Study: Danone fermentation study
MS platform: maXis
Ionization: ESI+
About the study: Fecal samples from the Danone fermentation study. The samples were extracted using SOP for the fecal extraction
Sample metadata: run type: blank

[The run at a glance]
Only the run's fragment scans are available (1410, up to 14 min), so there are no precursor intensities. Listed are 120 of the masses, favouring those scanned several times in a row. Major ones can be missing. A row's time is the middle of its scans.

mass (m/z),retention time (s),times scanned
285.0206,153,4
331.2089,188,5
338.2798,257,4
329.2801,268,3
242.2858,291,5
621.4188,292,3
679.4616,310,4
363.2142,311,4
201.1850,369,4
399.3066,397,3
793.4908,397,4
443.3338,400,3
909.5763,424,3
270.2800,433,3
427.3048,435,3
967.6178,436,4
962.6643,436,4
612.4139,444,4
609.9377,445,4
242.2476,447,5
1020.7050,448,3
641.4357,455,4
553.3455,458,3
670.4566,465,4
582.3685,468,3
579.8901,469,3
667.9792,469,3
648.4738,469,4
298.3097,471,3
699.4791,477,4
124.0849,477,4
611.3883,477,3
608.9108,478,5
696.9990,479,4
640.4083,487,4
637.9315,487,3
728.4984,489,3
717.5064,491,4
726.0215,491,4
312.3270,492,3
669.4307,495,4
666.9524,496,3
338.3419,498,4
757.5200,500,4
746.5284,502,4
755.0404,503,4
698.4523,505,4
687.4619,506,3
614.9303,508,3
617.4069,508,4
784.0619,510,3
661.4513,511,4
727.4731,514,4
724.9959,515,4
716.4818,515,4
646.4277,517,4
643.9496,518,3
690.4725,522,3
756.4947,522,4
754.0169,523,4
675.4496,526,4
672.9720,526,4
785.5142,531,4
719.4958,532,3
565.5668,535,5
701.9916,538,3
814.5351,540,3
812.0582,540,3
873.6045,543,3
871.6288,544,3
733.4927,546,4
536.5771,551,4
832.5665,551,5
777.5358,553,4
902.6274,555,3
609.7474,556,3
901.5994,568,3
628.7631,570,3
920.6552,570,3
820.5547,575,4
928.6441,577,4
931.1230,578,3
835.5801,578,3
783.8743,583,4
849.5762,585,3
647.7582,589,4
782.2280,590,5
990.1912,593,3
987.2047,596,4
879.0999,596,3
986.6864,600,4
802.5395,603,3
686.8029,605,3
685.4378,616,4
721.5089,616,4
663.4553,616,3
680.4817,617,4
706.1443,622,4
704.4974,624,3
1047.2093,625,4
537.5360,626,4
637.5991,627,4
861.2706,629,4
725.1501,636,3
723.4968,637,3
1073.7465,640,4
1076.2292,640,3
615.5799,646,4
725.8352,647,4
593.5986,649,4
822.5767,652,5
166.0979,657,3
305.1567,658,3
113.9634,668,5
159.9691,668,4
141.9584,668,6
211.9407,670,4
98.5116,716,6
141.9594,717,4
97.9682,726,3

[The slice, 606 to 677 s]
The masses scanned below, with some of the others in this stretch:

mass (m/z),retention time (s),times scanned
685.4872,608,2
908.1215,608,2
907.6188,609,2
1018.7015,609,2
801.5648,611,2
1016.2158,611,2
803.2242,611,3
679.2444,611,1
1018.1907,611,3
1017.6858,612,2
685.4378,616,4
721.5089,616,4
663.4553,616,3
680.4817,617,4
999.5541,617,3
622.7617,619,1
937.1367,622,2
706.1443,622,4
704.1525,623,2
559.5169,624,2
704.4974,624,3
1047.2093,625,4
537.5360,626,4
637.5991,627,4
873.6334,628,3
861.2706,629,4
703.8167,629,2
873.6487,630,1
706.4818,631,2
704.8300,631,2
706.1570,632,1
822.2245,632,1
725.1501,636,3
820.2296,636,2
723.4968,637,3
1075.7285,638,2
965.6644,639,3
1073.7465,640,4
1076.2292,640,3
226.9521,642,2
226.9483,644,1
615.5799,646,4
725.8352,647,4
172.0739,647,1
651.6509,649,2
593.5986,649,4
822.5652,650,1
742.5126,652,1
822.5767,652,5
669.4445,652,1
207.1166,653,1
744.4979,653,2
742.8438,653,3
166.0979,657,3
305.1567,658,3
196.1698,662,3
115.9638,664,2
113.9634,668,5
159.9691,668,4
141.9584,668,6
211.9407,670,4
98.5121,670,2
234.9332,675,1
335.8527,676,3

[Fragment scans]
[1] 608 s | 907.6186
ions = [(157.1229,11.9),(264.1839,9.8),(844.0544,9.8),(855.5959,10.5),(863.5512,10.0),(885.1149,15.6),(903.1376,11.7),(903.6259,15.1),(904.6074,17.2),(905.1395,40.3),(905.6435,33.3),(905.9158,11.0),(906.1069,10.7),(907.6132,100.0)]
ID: By mass alone: 157.1229 C9H17O2+.

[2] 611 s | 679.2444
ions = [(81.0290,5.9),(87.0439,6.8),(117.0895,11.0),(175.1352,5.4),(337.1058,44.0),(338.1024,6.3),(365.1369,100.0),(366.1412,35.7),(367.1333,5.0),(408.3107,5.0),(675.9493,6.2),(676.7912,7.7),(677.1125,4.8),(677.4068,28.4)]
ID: Best ion formula, uncertain: C35H35N8O5S+. Confidence 0.66.
Annotated peaks: 87.0439: C4H7O2+
Possible structures for C35H34N8O5S [M+H]+ (probability): [C-]#[N+]C(=Cc1cc2c(s1)-c1ccc(N(C)CCOC(=O)NCc3ccc(COc4nc(N)nc5nc[nH]c45)cc3)cc1C2(C)C)C(=O)OC (0.21); COC(=O)C(C#N)=Cc1cc2c(s1)-c1ccc(N(C)CCOC(=O)NCc3ccc(COc4nc(N)nc5nc[nH]c45)cc3)cc1C2(C)C (0.12); none of these (0.67)

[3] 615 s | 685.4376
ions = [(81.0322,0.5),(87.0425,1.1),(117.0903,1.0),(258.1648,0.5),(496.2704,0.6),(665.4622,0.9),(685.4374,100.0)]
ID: Best ion formula, uncertain: C42H63NaO4P+. This ion alone may not settle the call.

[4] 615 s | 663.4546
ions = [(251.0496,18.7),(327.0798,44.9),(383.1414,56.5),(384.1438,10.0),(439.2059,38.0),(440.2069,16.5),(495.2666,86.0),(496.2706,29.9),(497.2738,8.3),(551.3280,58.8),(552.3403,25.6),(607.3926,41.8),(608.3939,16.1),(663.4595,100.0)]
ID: Formula C42H63O4P, ion [M+H]+. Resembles Tris(2,4-di-tert-butylphenyl)phosphate (CC(C)(C)c1ccc(OP(=O)(Oc2ccc(C(C)(C)C)cc2C(C)(C)C)Oc2ccc(C(C)(C)C)cc2C(C)(C)C)c(C(C)(C)C)c1) but not peak for peak; possibly an isomer. Compound class: Organic acids and derivatives > Organic phosphoric acids and derivatives.
Annotated peaks: 663.4595: precursor; 607.3926: C38H56O4P+ loss of C4H8; 551.3280: C34H48O4P+; 495.2666: C30H40O4P+; 383.1414: C22H24O4P+

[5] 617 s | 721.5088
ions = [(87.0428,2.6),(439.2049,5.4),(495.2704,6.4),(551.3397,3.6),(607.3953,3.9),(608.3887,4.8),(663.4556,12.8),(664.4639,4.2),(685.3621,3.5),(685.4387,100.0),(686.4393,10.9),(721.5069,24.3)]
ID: Best ion formula, uncertain: C44H70N2O4P+. This ion alone may not settle the call. Some main peaks are unassigned, so the spectrum may be mixed.

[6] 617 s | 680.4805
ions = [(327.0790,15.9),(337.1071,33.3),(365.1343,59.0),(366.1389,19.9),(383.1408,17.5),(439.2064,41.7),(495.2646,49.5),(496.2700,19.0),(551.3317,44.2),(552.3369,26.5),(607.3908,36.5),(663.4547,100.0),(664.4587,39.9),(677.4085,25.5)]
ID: Appears at about the same time as scan 4, and together they fit one molecule, C42H63O4P, as [M+H]+ there and [M+NH4]+ here. [M+NH4]+ of C42H63O4P, probably Tris(2,4-di-tert-butylphenyl)phosphate, CC(C)(C)c1ccc(OP(=O)(Oc2ccc(C(C)(C)C)cc2C(C)(C)C)Oc2ccc(C(C)(C)C)cc2C(C)(C)C)c(C(C)(C)C)c1. Confidence 0.79. Likely class: Organic phosphoric acids and derivatives.
Annotated peaks: 663.4547: C42H64O4P+ loss of NH3; 607.3908: C38H56O4P+ loss of C4H11N; 552.3369: C34H49O4P+•; 495.2646: C30H40O4P+; 383.1408: C22H24O4P+
Possible structures for C42H63O4P [M+NH4]+ (probability): Tris(2,4-di-tert-butylphenyl)phosphate, CC(C)(C)c1ccc(OP(=O)(Oc2ccc(C(C)(C)C)cc2C(C)(C)C)Oc2ccc(C(C)(C)C)cc2C(C)(C)C)c(C(C)(C)C)c1 (0.79); none of these (0.21)

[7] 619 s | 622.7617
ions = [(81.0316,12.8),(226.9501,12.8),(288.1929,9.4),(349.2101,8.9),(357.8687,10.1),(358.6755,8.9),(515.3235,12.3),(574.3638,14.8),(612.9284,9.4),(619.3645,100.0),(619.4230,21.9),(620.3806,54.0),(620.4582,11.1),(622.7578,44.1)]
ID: No confident match or formula.

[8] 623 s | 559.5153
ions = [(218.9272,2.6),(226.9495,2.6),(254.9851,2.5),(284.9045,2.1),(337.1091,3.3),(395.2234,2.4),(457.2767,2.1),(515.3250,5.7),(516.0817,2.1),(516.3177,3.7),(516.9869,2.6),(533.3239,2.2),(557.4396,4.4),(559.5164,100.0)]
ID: Ion formula C34H68N2NaO2+; adduct and structure open. This ion alone may not settle the call.

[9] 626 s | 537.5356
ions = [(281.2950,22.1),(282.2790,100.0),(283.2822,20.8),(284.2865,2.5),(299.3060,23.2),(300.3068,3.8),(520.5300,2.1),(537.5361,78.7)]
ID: Tentatively N-[2-(hexadecanoylamino)ethyl]hexadecanamide, CCCCCCCCCCCCCCCC(=O)NCCNC(=O)CCCCCCCCCCCCCCC or a related isomer (C34H68N2O2, [M+H]+). Confidence 0.68. Likely class: Fatty Acyls.
Annotated peaks: 537.5361: precursor; 299.3060: C18H39N2O+; 282.2790: C18H36NO+; 281.2950: C18H37N2+

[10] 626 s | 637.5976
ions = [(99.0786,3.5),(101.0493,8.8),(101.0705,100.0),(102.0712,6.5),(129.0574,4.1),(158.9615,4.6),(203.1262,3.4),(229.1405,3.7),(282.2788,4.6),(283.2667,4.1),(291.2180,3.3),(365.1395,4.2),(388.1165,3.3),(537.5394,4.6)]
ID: Likely inorganic or metal-containing ion. A better scan would help confirm this. Confidence 0.72.

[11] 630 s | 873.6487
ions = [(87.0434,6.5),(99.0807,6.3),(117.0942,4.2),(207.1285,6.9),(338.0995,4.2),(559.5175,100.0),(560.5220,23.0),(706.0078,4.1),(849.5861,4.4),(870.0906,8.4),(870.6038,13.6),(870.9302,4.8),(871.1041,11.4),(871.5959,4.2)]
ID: By mass alone: 99.0807 C6H11O+, 87.0434 C4H7O2+.

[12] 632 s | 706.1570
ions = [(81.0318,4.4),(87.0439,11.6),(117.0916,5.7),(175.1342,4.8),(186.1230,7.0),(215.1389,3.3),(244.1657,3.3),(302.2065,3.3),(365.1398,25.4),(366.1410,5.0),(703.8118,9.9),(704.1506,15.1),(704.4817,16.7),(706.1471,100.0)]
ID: By mass alone: 117.0916 C6H13O2+, 87.0439 C4H7O2+.

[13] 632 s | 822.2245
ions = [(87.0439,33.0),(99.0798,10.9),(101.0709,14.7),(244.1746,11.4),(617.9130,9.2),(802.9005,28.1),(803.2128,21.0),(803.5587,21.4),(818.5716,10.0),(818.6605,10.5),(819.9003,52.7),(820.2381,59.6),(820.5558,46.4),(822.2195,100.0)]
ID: By mass alone: 101.0709 C4H9N2O+, 87.0439 C4H7O2+.

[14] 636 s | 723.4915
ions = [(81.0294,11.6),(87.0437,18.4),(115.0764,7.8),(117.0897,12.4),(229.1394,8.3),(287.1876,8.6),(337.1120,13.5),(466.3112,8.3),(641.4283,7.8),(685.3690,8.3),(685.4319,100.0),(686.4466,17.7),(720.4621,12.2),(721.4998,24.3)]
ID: By mass alone: 87.0437 C4H7O2+.

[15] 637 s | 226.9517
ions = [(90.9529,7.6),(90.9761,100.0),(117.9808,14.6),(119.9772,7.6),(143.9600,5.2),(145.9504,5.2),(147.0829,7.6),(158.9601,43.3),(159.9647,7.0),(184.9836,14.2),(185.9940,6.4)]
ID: Likely salt cluster ion. Confidence 0.80.

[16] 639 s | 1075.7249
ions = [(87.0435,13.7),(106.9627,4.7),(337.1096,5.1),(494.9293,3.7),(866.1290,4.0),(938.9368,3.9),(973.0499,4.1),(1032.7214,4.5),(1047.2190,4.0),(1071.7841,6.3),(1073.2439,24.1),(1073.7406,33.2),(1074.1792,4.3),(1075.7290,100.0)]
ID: Neutral losses: HNCO to 1032.7214. By mass alone: 87.0435 C4H7O2+.

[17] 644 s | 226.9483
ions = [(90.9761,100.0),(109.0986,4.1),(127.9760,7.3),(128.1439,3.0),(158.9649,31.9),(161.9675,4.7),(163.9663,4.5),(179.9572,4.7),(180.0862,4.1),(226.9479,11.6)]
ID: Likely inorganic or metal-containing ion. A better scan would help confirm this. Confidence 0.66.

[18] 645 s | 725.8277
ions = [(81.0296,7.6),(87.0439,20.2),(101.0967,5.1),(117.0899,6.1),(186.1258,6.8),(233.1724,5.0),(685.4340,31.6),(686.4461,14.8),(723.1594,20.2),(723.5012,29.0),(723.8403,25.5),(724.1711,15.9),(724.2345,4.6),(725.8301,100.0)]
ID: By mass alone: 101.0967 C6H13O+, 87.0439 C4H7O2+.

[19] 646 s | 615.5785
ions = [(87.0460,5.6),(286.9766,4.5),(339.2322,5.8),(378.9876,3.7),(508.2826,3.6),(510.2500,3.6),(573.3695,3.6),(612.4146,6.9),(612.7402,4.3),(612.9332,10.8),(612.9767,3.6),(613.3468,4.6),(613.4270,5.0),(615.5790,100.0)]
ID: Best ion formula, uncertain: C38H76N2NaO2+. This ion alone may not settle the call.

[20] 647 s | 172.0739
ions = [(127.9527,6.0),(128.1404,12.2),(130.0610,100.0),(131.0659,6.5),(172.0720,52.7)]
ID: Best ion formula, uncertain: C9H11NNaO+. A better scan would help confirm this. Some main peaks are unassigned, so the spectrum may be mixed.

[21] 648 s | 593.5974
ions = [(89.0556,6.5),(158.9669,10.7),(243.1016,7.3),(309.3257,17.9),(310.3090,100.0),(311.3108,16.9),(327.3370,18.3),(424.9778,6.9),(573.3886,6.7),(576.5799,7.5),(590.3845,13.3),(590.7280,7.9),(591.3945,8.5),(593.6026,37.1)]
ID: Tentatively CCCCCCCCCCCCCCCCCC(=O)NCCNC(=O)CCCCCCCCCCCCCCCCC or a related isomer (C38H76N2O2, [M+H]+). Confidence 0.68. Likely class: Fatty Acyls.
Annotated peaks: 593.6026: precursor; 327.3370: C20H43N2O+; 310.3090: C20H40NO+; 309.3257: C20H41N2+

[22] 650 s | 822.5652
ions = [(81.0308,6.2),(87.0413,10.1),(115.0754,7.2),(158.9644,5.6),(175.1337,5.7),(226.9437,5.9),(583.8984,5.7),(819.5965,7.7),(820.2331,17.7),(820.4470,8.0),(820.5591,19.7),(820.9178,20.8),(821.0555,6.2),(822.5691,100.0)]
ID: By mass alone: 115.0754 C6H11O2+.

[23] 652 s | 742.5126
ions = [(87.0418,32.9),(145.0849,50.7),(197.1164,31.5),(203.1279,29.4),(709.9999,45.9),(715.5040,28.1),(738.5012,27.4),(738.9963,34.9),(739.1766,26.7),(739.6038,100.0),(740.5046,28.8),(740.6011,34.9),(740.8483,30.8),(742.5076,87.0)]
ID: Neutral losses: HCN to 715.5040.

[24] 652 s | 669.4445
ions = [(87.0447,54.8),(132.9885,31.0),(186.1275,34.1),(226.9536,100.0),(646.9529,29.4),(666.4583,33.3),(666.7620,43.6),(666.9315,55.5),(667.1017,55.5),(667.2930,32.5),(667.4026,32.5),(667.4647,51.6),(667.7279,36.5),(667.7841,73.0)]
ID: By mass alone: 87.0447 C4H7O2+.

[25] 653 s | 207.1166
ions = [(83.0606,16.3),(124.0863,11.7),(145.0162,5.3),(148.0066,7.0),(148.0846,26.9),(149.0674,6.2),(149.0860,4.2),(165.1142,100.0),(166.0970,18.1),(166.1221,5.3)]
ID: Unknown.

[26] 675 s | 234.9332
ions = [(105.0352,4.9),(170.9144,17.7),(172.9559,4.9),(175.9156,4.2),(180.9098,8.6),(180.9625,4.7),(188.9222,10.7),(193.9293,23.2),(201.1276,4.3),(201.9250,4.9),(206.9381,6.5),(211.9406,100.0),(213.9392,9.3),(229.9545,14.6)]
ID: Likely inorganic or metal-containing ion. Confidence 0.65.

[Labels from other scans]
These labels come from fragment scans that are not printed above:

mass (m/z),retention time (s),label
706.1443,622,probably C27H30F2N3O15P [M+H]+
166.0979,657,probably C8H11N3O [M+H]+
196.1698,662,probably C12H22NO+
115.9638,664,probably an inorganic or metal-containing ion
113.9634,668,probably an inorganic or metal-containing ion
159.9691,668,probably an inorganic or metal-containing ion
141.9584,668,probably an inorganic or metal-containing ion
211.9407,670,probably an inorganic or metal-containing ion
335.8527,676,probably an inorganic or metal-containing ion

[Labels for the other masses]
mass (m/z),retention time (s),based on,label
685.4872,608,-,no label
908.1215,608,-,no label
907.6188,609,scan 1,no label
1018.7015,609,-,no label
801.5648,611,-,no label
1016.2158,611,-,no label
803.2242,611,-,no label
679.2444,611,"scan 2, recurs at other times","tentatively C35H35N8O5S+ (perhaps background, or a peak's tail)"
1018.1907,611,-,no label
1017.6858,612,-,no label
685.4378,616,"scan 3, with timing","probably [M+Na]+ of the molecule that gives 680.4817 (likely Tris(2,4-di-tert-butylphenyl)phosphate), usually a lab contaminant"
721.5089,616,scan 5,tentatively C44H70N2O4P+ (the spectrum may be mixed)
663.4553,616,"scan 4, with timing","probably [M+H]+ of the molecule that gives 680.4817 (likely Tris(2,4-di-tert-butylphenyl)phosphate), usually a lab contaminant"
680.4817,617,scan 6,"likely Tris(2,4-di-tert-butylphenyl)phosphate, C42H63O4P [M+NH4]+, usually a lab contaminant"
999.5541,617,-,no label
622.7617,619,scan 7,no label
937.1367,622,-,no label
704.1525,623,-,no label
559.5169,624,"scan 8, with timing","probably [M+Na]+ of the molecule that gives 537.5360 (tentatively N-[2-(hexadecanoylamino)ethyl]hexadecanamide or an isomer), usually a lab contaminant"
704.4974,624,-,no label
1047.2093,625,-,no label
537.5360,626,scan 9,"tentatively N-[2-(hexadecanoylamino)ethyl]hexadecanamide or an isomer, C34H68N2O2 [M+H]+, usually a lab contaminant"
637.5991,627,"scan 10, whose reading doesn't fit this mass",no label
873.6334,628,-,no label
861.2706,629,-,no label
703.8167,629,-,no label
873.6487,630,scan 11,no label
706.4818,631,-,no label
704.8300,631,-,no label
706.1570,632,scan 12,no label
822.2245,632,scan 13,no label
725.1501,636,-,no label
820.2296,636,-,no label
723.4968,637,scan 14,no label
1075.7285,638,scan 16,no label
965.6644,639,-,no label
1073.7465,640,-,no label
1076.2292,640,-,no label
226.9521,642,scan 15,probably a salt cluster ion
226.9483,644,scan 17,probably an inorganic or metal-containing ion
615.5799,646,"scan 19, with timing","probably [M+Na]+ of the molecule that gives 593.5986 (C38H76N2O2), usually a lab contaminant"
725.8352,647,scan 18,no label
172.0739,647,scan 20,tentatively C9H11NNaO+ (the spectrum may be mixed)
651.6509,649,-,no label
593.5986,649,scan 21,"tentatively CCCCCCCCCCCCCCCCCC(=O)NCCNC(=O)CCCCCCCCCCCCCCCCC or an isomer, C38H76N2O2 [M+H]+, usually a lab contaminant"
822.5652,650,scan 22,no label
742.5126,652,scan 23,no label
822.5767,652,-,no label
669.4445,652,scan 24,no label
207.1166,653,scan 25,no label
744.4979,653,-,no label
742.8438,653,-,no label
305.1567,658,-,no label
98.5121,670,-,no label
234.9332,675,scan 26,probably an inorganic or metal-containing ion

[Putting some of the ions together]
- At 617 s, 3 masses probably come from one molecule, likely Tris(2,4-di-tert-butylphenyl)phosphate (C42H63O4P), usually a lab contaminant: 680.4817 [M+NH4]+, 663.4553 [M+H]+ and 685.4378 [M+Na]+.
- At 626 s, 2 masses probably come from one molecule, tentatively N-[2-(hexadecanoylamino)ethyl]hexadecanamide or an isomer (C34H68N2O2), usually a lab contaminant: 537.5360 [M+H]+ and 559.5169 [M+Na]+.
- At 649 s, 2 masses probably come from one molecule, tentatively CCCCCCCCCCCCCCCCCC(=O)NCCNC(=O)CCCCCCCCCCCCCCCCC or an isomer (C38H76N2O2), usually a lab contaminant: 593.5986 [M+H]+ and 615.5799 [M+Na]+.